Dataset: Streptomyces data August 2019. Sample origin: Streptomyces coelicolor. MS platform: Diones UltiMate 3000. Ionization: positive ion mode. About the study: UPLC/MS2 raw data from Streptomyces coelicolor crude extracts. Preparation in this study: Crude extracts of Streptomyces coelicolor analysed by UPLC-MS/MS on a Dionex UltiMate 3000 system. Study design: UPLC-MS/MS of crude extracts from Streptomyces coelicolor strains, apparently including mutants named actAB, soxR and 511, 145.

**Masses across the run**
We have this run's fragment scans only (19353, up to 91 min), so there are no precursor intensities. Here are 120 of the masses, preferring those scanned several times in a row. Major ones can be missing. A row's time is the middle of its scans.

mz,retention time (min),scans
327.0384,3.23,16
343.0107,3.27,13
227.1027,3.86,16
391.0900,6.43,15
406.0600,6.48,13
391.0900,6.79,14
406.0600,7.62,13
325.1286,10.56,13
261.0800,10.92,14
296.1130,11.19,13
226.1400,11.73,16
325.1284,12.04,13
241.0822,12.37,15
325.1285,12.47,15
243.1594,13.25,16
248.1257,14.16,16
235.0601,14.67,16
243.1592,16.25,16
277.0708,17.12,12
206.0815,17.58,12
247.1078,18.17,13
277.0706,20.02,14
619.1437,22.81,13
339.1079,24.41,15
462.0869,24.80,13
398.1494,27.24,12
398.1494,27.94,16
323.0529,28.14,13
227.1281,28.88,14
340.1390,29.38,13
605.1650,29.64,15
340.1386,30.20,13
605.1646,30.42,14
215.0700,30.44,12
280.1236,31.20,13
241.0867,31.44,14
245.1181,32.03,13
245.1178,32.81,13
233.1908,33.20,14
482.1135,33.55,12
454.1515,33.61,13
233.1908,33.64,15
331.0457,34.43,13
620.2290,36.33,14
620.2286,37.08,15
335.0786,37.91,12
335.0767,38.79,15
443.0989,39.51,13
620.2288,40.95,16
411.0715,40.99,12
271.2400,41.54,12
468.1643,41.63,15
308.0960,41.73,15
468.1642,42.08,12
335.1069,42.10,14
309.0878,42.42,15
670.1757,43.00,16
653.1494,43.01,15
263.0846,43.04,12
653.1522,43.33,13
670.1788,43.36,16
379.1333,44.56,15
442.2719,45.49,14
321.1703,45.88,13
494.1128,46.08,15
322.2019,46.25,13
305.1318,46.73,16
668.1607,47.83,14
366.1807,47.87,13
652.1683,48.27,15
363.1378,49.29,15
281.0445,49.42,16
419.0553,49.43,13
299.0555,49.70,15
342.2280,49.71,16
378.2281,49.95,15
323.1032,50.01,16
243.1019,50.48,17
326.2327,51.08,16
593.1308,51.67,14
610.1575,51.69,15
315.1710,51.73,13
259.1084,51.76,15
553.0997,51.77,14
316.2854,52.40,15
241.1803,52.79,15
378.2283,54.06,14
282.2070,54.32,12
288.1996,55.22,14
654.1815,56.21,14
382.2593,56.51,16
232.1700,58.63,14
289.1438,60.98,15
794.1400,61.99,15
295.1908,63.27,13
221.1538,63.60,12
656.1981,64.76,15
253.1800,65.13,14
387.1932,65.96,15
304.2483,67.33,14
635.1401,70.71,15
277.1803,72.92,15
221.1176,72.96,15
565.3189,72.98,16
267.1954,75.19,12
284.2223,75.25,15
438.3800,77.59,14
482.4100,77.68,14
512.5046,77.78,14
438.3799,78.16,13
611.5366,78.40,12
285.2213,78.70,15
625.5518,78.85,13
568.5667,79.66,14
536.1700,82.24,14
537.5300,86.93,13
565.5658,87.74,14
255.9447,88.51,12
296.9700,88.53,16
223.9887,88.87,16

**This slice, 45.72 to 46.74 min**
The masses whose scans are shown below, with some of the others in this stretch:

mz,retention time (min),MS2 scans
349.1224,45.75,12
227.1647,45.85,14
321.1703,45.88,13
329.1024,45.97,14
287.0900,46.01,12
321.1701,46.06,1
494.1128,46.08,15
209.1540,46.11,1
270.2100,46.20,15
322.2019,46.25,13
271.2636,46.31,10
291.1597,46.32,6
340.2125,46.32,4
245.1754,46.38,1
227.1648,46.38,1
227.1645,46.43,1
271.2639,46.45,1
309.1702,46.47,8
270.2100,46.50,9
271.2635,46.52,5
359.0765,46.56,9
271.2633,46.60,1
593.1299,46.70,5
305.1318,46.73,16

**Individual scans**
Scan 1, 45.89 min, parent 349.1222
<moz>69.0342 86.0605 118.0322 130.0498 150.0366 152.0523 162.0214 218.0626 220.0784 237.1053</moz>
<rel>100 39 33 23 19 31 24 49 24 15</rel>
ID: Ion C17H21N2O4S+, likely [M+H]+ of C17H20N2O4S; structure open. Confidence 0.77.
Assigned peaks:
237.1053 C12H17N2OS+
220.0784 C12H14NOS+
218.0626 C12H12NOS+
162.0214 C5H8NO3S+
152.0523 C8H10NS+
150.0366 C8H8NS+
130.0498 C5H8NO3+
118.0322 C4H8NOS+
86.0605 C4H8NO+
69.0342 C4H5O+

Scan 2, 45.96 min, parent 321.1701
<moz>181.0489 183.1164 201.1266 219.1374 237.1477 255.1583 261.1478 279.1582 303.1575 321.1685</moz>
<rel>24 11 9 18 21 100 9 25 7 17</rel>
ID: Ion C18H25O5+, likely [M+H]+ of C18H24O5; structure open. Confidence 0.75.
Chance of each structure for C18H24O5 [M+H]+:
CCCCCCCC1=C(c2cc(O)cc(=O)o2)C(=O)CC(O)C1 (in silico) (0.15)
other (0.85)
Assigned peaks:
321.1685 C18H25O5+ precursor
303.1575 C18H23O4+ (loss of H2O)
279.1582 C16H23O4+ (loss of C2H2O)
261.1478 C16H21O3+ (loss of C2H4O2)
255.1583 C14H23O4+ (loss of C4H2O)
237.1477 C14H21O3+ (loss of C4H4O2)
219.1374 C14H19O2+
201.1266 C14H17O+
183.1164 C14H15+
181.0489 C9H9O4+

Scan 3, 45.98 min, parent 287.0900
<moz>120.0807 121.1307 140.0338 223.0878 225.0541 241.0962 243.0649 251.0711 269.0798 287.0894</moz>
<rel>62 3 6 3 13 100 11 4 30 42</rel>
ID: Neutral losses: H2O to 269.0798. Small ions: 140.0338 C6H6NO3+, 120.0807 C8H10N+. Commonly read as 120.0807 (phenylalanine immonium), though other structures fit. Formula candidates: C11H16ClN4O3+ 0.08. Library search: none.

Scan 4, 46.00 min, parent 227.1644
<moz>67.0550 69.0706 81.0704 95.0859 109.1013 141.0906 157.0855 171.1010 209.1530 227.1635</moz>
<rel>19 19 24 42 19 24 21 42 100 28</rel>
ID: The ion is C13H23O3+. Confidence 1.00.
Assigned peaks:
227.1635 C13H23O3+ precursor
209.1530 C13H21O2+ (loss of H2O)
171.1010 C9H15O3+ (loss of C4H8)
157.0855 C8H13O3+ (loss of C5H10)
141.0906 C8H13O2+ (loss of C5H10O)
109.1013 C8H13+
95.0859 C7H11+
81.0704 C6H9+
69.0706 C5H9+
67.0550 C5H7+

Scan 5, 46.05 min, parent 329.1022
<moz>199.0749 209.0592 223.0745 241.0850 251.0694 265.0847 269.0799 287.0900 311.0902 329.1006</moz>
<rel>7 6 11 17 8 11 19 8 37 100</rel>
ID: Ion C18H17O6+, likely [M+H]+ of C18H16O6; structure open. Confidence 0.97.
Chance of each structure for C18H16O6 [M+H]+:
wailupemycin L, CC(=O)c1c(O)cc2c3c(cccc13)C=C(CC(O)CC(=O)O)O2 (0.42)
Frenolicin B, CCCC1OC2CC(=O)OC2C2=C1C(=O)c1c(O)cccc1C2=O (0.16)
COC(=O)Cc1cc2c(C(C)=O)c(O)c3c(OC)cccc3c2o1 (0.04)
CC(=O)c1ccc(O)c(-c2ccc3c(c2O)OC3(C)C(C)=O)c1O (0.04)
2,6-diacetyl-3,7-dihydroxy-8,9b-dimethyldibenzofuran-1-one, CC(=O)C1=C(O)C=C2Oc3c(cc(C)c(O)c3C(C)=O)C2(C)C1=O (0.03)
other (0.31)
Assigned peaks:
329.1006 C18H17O6+ precursor
311.0902 C18H15O5+ (loss of H2O)
287.0900 C16H15O5+ (loss of C2H2O)
269.0799 C16H13O4+ (loss of C2H4O2)
265.0847 C17H13O3+ (loss of CH2O2 + H2O)
251.0694 C16H11O3+ (loss of C2H6O3)
241.0850 C15H13O3+ (loss of C3H4O3)
223.0745 C15H11O2+
209.0592 C14H9O2+
199.0749 C13H11O2+

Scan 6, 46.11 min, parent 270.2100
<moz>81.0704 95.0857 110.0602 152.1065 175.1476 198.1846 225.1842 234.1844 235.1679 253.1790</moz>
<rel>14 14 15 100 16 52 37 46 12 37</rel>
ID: Formula: undetermined. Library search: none.

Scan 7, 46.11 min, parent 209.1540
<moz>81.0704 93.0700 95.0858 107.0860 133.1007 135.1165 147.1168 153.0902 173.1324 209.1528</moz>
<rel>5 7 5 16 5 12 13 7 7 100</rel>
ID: The ion is C13H21O2+. Confidence 1.00.
Assigned peaks:
209.1528 C13H21O2+ precursor
173.1324 C13H17+ (loss of 2 H2O)
153.0902 C9H13O2+ (loss of C4H8)
147.1168 C11H15+ (loss of C2H6O2)
135.1165 C10H15+ (loss of C3H6O2)
133.1007 C10H13+ (loss of C3H8O2)
107.0860 C8H11+
95.0858 C7H11+
93.0700 C7H9+
81.0704 C6H9+

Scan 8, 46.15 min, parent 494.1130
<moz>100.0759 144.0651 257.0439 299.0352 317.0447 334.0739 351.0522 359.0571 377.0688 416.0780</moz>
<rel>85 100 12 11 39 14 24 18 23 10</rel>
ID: Ion C22H24NO10S+, likely [M+H]+ of C22H23NO10S; structure open. Confidence 0.75.
Assigned peaks:
416.0780 C20H18NO7S+ (loss of C2H6O3)
377.0688 C18H17O7S+
359.0571 C18H15O6S+
351.0522 C16H15O7S+
334.0739 C16H16NO5S+
299.0352 C16H11O4S+
257.0439 C14H9O5+
144.0651 C6H10NO3+
100.0759 C5H10NO+

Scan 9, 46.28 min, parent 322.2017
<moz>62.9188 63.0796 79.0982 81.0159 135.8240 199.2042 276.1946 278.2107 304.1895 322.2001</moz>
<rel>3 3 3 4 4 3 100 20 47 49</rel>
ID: The ion is C18H28NO4+. Confidence 1.00.
Assigned peaks:
322.2001 C18H28NO4+ precursor
304.1895 C18H26NO3+ (loss of H2O)
278.2107 C17H28NO2+ (loss of CO2)
276.1946 C17H26NO2+ (loss of CH2O2)

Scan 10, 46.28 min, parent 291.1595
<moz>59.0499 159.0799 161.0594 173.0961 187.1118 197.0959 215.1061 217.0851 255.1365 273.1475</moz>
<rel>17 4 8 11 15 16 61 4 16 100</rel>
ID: Ion C17H23O4+, likely [M+H]+ of C17H22O4; structure open. Confidence 0.87.
Assigned peaks:
273.1475 C17H21O3+ (loss of H2O)
255.1365 C17H19O2+ (loss of 2 H2O)
217.0851 C13H13O3+ (loss of C4H10O)
215.1061 C14H15O2+ (loss of C3H8O2)
197.0959 C14H13O+
187.1118 C13H15O+
173.0961 C12H13O+
161.0594 C10H9O2+
159.0799 C11H11O+
59.0499 C3H7O+

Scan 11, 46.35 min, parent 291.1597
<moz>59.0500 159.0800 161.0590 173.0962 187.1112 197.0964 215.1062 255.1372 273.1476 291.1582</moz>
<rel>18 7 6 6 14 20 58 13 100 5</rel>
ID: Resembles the [M+H]+ spectrum of 8,9-epoxy-14-oxo-germacra-1,10E,4,5Z,7,11-trienolide (C=C1C(=O)OC2C=C(C)CCC=C(C=O)C3OC3C12, m/z 261.1121); the precursor differs by +C2H6. Ion C17H23O4+, neutral C17H22O4. The link is tentative.
Assigned peaks:
291.1582 C17H23O4+ precursor
273.1476 C17H21O3+ (loss of H2O)
255.1372 C17H19O2+ (loss of 2 H2O)
215.1062 C14H15O2+ (loss of C3H8O2)
197.0964 C14H13O+
187.1112 C13H15O+
173.0962 C12H13O+
159.0800 C11H11O+

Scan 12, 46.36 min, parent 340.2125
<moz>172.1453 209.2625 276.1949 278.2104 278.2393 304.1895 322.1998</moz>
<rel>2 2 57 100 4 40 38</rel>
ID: The ion is C18H30NO5+. Confidence 1.00.
Assigned peaks:
322.1998 C18H28NO4+ (loss of H2O)
304.1895 C18H26NO3+ (loss of 2 H2O)
278.2104 C17H28NO2+ (loss of CH2O3)
276.1949 C17H26NO2+ (loss of CH2O2 + H2O)

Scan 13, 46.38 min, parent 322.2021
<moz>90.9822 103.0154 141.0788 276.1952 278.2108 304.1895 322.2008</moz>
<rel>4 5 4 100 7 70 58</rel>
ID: The ion is C18H28NO4+. Confidence 1.00.
Assigned peaks:
322.2008 C18H28NO4+ precursor
304.1895 C18H26NO3+ (loss of H2O)
278.2108 C17H28NO2+ (loss of CO2)
276.1952 C17H26NO2+ (loss of CH2O2)

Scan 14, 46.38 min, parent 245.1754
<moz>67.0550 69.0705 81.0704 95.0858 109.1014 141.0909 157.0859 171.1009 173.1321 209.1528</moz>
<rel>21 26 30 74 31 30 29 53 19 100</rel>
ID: Ion C13H25O4+, likely [M+H]+ of C13H24O4; structure open. Confidence 0.91.
Assigned peaks:
209.1528 C13H21O2+ (loss of 2 H2O)
173.1321 C13H17+
171.1009 C9H15O3+ (loss of C4H10O)
157.0859 C8H13O3+ (loss of C5H12O)
141.0909 C8H13O2+
109.1014 C8H13+
95.0858 C7H11+
81.0704 C6H9+
69.0705 C5H9+
67.0550 C5H7+

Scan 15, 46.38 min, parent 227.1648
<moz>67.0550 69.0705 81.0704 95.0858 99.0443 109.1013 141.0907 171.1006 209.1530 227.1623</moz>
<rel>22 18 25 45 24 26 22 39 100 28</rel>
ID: The ion is C13H23O3+. Confidence 1.00.
Assigned peaks:
227.1623 C13H23O3+ precursor
209.1530 C13H21O2+ (loss of H2O)
171.1006 C9H15O3+ (loss of C4H8)
141.0907 C8H13O2+ (loss of C5H10O)
109.1013 C8H13+
99.0443 C5H7O2+
95.0858 C7H11+
81.0704 C6H9+
69.0705 C5H9+
67.0550 C5H7+

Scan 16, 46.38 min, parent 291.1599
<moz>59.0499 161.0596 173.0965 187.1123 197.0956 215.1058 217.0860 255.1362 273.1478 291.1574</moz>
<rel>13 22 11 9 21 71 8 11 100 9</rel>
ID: Ion C17H23O4+, likely [M+H]+ of C17H22O4; structure open. Confidence 0.86.
Assigned peaks:
291.1574 C17H23O4+ precursor
273.1478 C17H21O3+ (loss of H2O)
255.1362 C17H19O2+ (loss of 2 H2O)
217.0860 C13H13O3+ (loss of C4H10O)
215.1058 C14H15O2+ (loss of C3H8O2)
197.0956 C14H13O+
187.1123 C13H15O+
173.0965 C12H13O+
161.0596 C10H9O2+
59.0499 C3H7O+

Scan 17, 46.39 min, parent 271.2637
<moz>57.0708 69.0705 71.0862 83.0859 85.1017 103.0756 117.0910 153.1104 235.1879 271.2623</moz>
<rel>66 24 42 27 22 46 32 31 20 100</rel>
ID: Ion C17H35O2+, likely [M+H]+ of C17H34O2; structure open. Confidence 0.96. Class: Fatty Acyls.
Chance of each structure for C17H34O2 [M+H]+:
Methyl hexadecanoate, CCCCCCCCCCCCCCCC(=O)OC (0.37)
other (0.63)
Assigned peaks:
271.2623 C17H35O2+ precursor
117.0910 C6H13O2+
103.0756 C5H11O2+
85.1017 C6H13+
83.0859 C6H11+
71.0862 C5H11+
69.0705 C5H9+
57.0708 C4H9+

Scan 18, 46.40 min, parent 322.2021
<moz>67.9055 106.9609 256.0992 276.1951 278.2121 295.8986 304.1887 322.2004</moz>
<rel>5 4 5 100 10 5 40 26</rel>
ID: The ion is C18H28NO4+. Confidence 1.00.
Assigned peaks:
322.2004 C18H28NO4+ precursor
304.1887 C18H26NO3+ (loss of H2O)
278.2121 C17H28NO2+ (loss of CO2)
276.1951 C17H26NO2+ (loss of CH2O2)

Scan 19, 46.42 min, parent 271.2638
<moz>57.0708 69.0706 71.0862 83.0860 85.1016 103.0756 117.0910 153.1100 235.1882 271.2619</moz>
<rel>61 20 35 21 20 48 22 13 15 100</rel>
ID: Ion C17H35O2+, likely [M+H]+ of C17H34O2; structure open. Confidence 0.97.
Chance of each structure for C17H34O2 [M+H]+:
Methyl hexadecanoate, CCCCCCCCCCCCCCCC(=O)OC (0.38)
other (0.62)
Assigned peaks:
271.2619 C17H35O2+ precursor
117.0910 C6H13O2+
103.0756 C5H11O2+
85.1016 C6H13+
83.0860 C6H11+
71.0862 C5H11+
69.0706 C5H9+
57.0708 C4H9+

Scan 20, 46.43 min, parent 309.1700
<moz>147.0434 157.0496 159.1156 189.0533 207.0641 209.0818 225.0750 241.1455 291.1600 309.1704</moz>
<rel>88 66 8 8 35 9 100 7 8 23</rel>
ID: Best ion formula, uncertain: C17H25O5+. This ion alone may not settle the call. Confidence 0.83.
Assigned peaks:
309.1704 C17H25O5+ precursor
291.1600 C17H23O4+ (loss of H2O)
225.0750 C11H13O5+ (loss of C6H12)
207.0641 C11H11O4+
159.1156 C12H15+
157.0496 C7H9O4+
147.0434 C9H7O2+

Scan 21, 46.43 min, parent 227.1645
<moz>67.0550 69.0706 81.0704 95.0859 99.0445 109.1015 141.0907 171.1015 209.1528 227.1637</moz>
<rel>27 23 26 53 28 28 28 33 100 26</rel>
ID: Level 3: related to the [M+H-2H2O]+ ion of 12-Hydroxy lauric acid, O=C(O)CCCCCCCCCCCO, with +CH2O2 (+46.0055 Da). Ion formula C13H23O3+. Treat the relationship as a lead only.
Assigned peaks:
227.1637 C13H23O3+ precursor
209.1528 C13H21O2+ (loss of H2O)
171.1015 C9H15O3+ (loss of C4H8)
141.0907 C8H13O2+ (loss of C5H10O)
109.1015 C8H13+
95.0859 C7H11+
81.0704 C6H9+
69.0706 C5H9+
67.0550 C5H7+

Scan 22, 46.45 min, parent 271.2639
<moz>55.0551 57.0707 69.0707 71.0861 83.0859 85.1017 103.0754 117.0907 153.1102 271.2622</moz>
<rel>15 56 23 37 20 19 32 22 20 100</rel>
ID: Ion C17H35O2+, likely [M+H]+ of C17H34O2; structure open. Confidence 0.96.
Chance of each structure for C17H34O2 [M+H]+:
Methyl hexadecanoate, CCCCCCCCCCCCCCCC(=O)OC (0.37)
other (0.63)
Assigned peaks:
271.2622 C17H35O2+ precursor
117.0907 C6H13O2+
103.0754 C5H11O2+
85.1017 C6H13+
83.0859 C6H11+
71.0861 C5H11+
69.0707 C5H9+
57.0707 C4H9+
55.0551 C4H7+

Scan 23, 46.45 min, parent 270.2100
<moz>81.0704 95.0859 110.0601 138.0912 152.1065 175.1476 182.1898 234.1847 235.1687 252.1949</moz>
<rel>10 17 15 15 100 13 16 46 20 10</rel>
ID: Formula: undetermined. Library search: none.

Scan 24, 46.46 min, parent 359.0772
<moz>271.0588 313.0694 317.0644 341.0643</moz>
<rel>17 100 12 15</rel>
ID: The ion is C18H15O8+. Confidence 0.98.
Assigned peaks:
341.0643 C18H13O7+ (loss of H2O)
317.0644 C16H13O7+ (loss of C2H2O)
313.0694 C17H13O6+ (loss of CH2O2)
271.0588 C15H11O5+ (loss of C3H4O3)

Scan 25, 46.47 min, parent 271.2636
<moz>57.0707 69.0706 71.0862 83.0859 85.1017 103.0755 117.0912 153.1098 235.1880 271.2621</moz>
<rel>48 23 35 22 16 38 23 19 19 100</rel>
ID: Ion C17H35O2+, likely [M+H]+ of C17H34O2; structure open. Confidence 0.96.
Chance of each structure for C17H34O2 [M+H]+:
Methyl hexadecanoate, CCCCCCCCCCCCCCCC(=O)OC (0.37)
other (0.63)
Assigned peaks:
271.2621 C17H35O2+ precursor
117.0912 C6H13O2+
103.0755 C5H11O2+
85.1017 C6H13+
83.0859 C6H11+
71.0862 C5H11+
69.0706 C5H9+
57.0707 C4H9+

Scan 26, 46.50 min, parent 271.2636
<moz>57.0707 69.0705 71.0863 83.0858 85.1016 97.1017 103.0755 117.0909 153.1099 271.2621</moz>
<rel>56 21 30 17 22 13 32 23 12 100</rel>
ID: Ion C17H35O2+, likely [M+H]+ of C17H34O2; structure open. Confidence 0.97. Class: Fatty Acyls.
Chance of each structure for C17H34O2 [M+H]+:
Methyl hexadecanoate, CCCCCCCCCCCCCCCC(=O)OC (0.37)
other (0.63)
Assigned peaks:
271.2621 C17H35O2+ precursor
117.0909 C6H13O2+
103.0755 C5H11O2+
97.1017 C7H13+
85.1016 C6H13+
83.0858 C6H11+
71.0863 C5H11+
69.0705 C5H9+
57.0707 C4H9+

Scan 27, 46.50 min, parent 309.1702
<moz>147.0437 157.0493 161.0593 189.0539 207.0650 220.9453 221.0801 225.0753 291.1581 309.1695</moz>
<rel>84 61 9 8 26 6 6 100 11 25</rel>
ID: C17H25O5+ fits the precursor's mass; [M+H]+ of C17H24O5. Structure not assigned.
Assigned peaks:
309.1695 C17H25O5+ precursor
291.1581 C17H23O4+ (loss of H2O)
225.0753 C11H13O5+ (loss of C6H12)
221.0801 C12H13O4+ (loss of C5H12O)
207.0650 C11H11O4+
161.0593 C10H9O2+
157.0493 C7H9O4+
147.0437 C9H7O2+

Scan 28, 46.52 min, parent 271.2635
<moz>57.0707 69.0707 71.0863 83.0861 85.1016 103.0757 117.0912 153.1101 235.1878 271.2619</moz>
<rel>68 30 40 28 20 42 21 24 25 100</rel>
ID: Ion C17H35O2+, likely [M+H]+ of C17H34O2; structure open. Confidence 0.95. Class: Fatty Acyls.
Chance of each structure for C17H34O2 [M+H]+:
Methyl hexadecanoate, CCCCCCCCCCCCCCCC(=O)OC (0.37)
other (0.63)
Assigned peaks:
271.2619 C17H35O2+ precursor
117.0912 C6H13O2+
103.0757 C5H11O2+
85.1016 C6H13+
83.0861 C6H11+
71.0863 C5H11+
69.0707 C5H9+
57.0707 C4H9+

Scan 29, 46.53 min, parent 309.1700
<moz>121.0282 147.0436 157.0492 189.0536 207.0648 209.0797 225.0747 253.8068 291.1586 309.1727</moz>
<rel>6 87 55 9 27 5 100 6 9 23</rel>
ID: Formula only (level 4): C17H24O5, [M+H]+.
Assigned peaks:
309.1727 C17H25O5+ precursor
291.1586 C17H23O4+ (loss of H2O)
225.0747 C11H13O5+ (loss of C6H12)
209.0797 C11H13O4+
207.0648 C11H11O4+
157.0492 C7H9O4+
147.0436 C9H7O2+
121.0282 C7H5O2+

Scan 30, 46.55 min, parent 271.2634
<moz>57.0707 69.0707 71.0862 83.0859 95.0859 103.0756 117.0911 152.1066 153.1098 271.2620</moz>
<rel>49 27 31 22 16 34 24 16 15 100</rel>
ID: Ion C17H35O2+, likely [M+H]+ of C17H34O2; structure open. Confidence 0.96.
Chance of each structure for C17H34O2 [M+H]+:
Methyl hexadecanoate, CCCCCCCCCCCCCCCC(=O)OC (0.37)
other (0.63)
Assigned peaks:
271.2620 C17H35O2+ precursor
117.0911 C6H13O2+
103.0756 C5H11O2+
95.0859 C7H11+
83.0859 C6H11+
71.0862 C5H11+
69.0707 C5H9+
57.0707 C4H9+

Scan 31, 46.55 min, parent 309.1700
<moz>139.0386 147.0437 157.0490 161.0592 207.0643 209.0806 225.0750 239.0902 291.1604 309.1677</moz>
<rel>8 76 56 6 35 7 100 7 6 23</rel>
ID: Formula C17H24O5 ([M+H]+), rings plus double bonds: 6. No structure assigned.
Assigned peaks:
309.1677 C17H25O5+ precursor
239.0902 C12H15O5+ (loss of C5H10)
225.0750 C11H13O5+ (loss of C6H12)
209.0806 C11H13O4+
207.0643 C11H11O4+
161.0592 C10H9O2+
157.0490 C7H9O4+
147.0437 C9H7O2+
139.0386 C7H7O3+

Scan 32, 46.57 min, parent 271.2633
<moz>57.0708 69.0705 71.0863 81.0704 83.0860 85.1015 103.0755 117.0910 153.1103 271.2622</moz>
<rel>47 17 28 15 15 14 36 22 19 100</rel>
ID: Ion C17H35O2+, likely [M+H]+ of C17H34O2; structure open. Confidence 0.95.
Chance of each structure for C17H34O2 [M+H]+:
Methyl hexadecanoate, CCCCCCCCCCCCCCCC(=O)OC (0.37)
other (0.63)
Assigned peaks:
271.2622 C17H35O2+ precursor
117.0910 C6H13O2+
103.0755 C5H11O2+
85.1015 C6H13+
83.0860 C6H11+
81.0704 C6H9+
71.0863 C5H11+
69.0705 C5H9+
57.0708 C4H9+

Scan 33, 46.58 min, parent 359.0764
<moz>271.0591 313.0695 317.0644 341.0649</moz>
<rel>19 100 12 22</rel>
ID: The ion is C18H15O8+. Confidence 0.98.
Assigned peaks:
341.0649 C18H13O7+ (loss of H2O)
317.0644 C16H13O7+ (loss of C2H2O)
313.0695 C17H13O6+ (loss of CH2O2)
271.0591 C15H11O5+ (loss of C3H4O3)

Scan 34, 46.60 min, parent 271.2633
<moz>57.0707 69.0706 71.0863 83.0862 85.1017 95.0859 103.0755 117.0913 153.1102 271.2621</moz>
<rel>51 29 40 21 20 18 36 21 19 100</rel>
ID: Ion C17H35O2+, likely [M+H]+ of C17H34O2; structure open. Confidence 0.96.
Chance of each structure for C17H34O2 [M+H]+:
Methyl hexadecanoate, CCCCCCCCCCCCCCCC(=O)OC (0.37)
other (0.63)
Assigned peaks:
271.2621 C17H35O2+ precursor
117.0913 C6H13O2+
103.0755 C5H11O2+
95.0859 C7H11+
85.1017 C6H13+
83.0862 C6H11+
71.0863 C5H11+
69.0706 C5H9+
57.0707 C4H9+

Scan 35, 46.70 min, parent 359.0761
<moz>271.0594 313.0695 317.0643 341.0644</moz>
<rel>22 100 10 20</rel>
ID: The ion is C18H15O8+. Confidence 0.98.
Assigned peaks:
341.0644 C18H13O7+ (loss of H2O)
317.0643 C16H13O7+ (loss of C2H2O)
313.0695 C17H13O6+ (loss of CH2O2)
271.0594 C15H11O5+ (loss of C3H4O3)

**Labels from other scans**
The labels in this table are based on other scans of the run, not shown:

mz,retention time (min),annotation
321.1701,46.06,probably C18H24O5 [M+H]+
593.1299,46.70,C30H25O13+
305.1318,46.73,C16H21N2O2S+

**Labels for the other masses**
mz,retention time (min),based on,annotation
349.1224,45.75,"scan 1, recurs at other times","probably C17H20N2O4S [M+H]+ (perhaps background, or a peak's tail)"
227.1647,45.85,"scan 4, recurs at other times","C13H23O3+ (perhaps background, or a peak's tail)"
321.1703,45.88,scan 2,probably C18H24O5 [M+H]+
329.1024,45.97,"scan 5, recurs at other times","probably C18H16O6 [M+H]+ (perhaps background, or a peak's tail)"
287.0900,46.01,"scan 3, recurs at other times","not assigned (perhaps background, or a peak's tail)"
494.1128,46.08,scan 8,probably C22H23NO10S [M+H]+
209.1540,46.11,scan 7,C13H21O2+
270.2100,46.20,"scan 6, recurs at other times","not assigned (perhaps background, or a peak's tail)"
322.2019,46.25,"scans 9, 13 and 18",C18H28NO4+
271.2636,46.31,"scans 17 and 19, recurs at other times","probably C17H34O2 [M+H]+ (perhaps background, or a peak's tail)"
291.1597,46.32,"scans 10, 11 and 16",probably C17H22O4 [M+H]+
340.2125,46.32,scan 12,C18H30NO5+
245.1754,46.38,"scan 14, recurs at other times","probably C13H24O4 [M+H]+ (perhaps background, or a peak's tail)"
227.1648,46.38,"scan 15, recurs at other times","C13H23O3+ (perhaps background, or a peak's tail)"
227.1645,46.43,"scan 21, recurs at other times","C13H23O3+ (perhaps background, or a peak's tail)"
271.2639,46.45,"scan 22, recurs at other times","probably C17H34O2 [M+H]+ (perhaps background, or a peak's tail)"
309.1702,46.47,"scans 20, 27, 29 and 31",probably C17H24O5 [M+H]+
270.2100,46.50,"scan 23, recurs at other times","not assigned (perhaps background, or a peak's tail)"
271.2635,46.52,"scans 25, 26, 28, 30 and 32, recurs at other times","probably C17H34O2 [M+H]+ (perhaps background, or a peak's tail)"
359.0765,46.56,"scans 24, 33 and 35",C18H15O8+
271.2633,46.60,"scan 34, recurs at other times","probably C17H34O2 [M+H]+ (perhaps background, or a peak's tail)"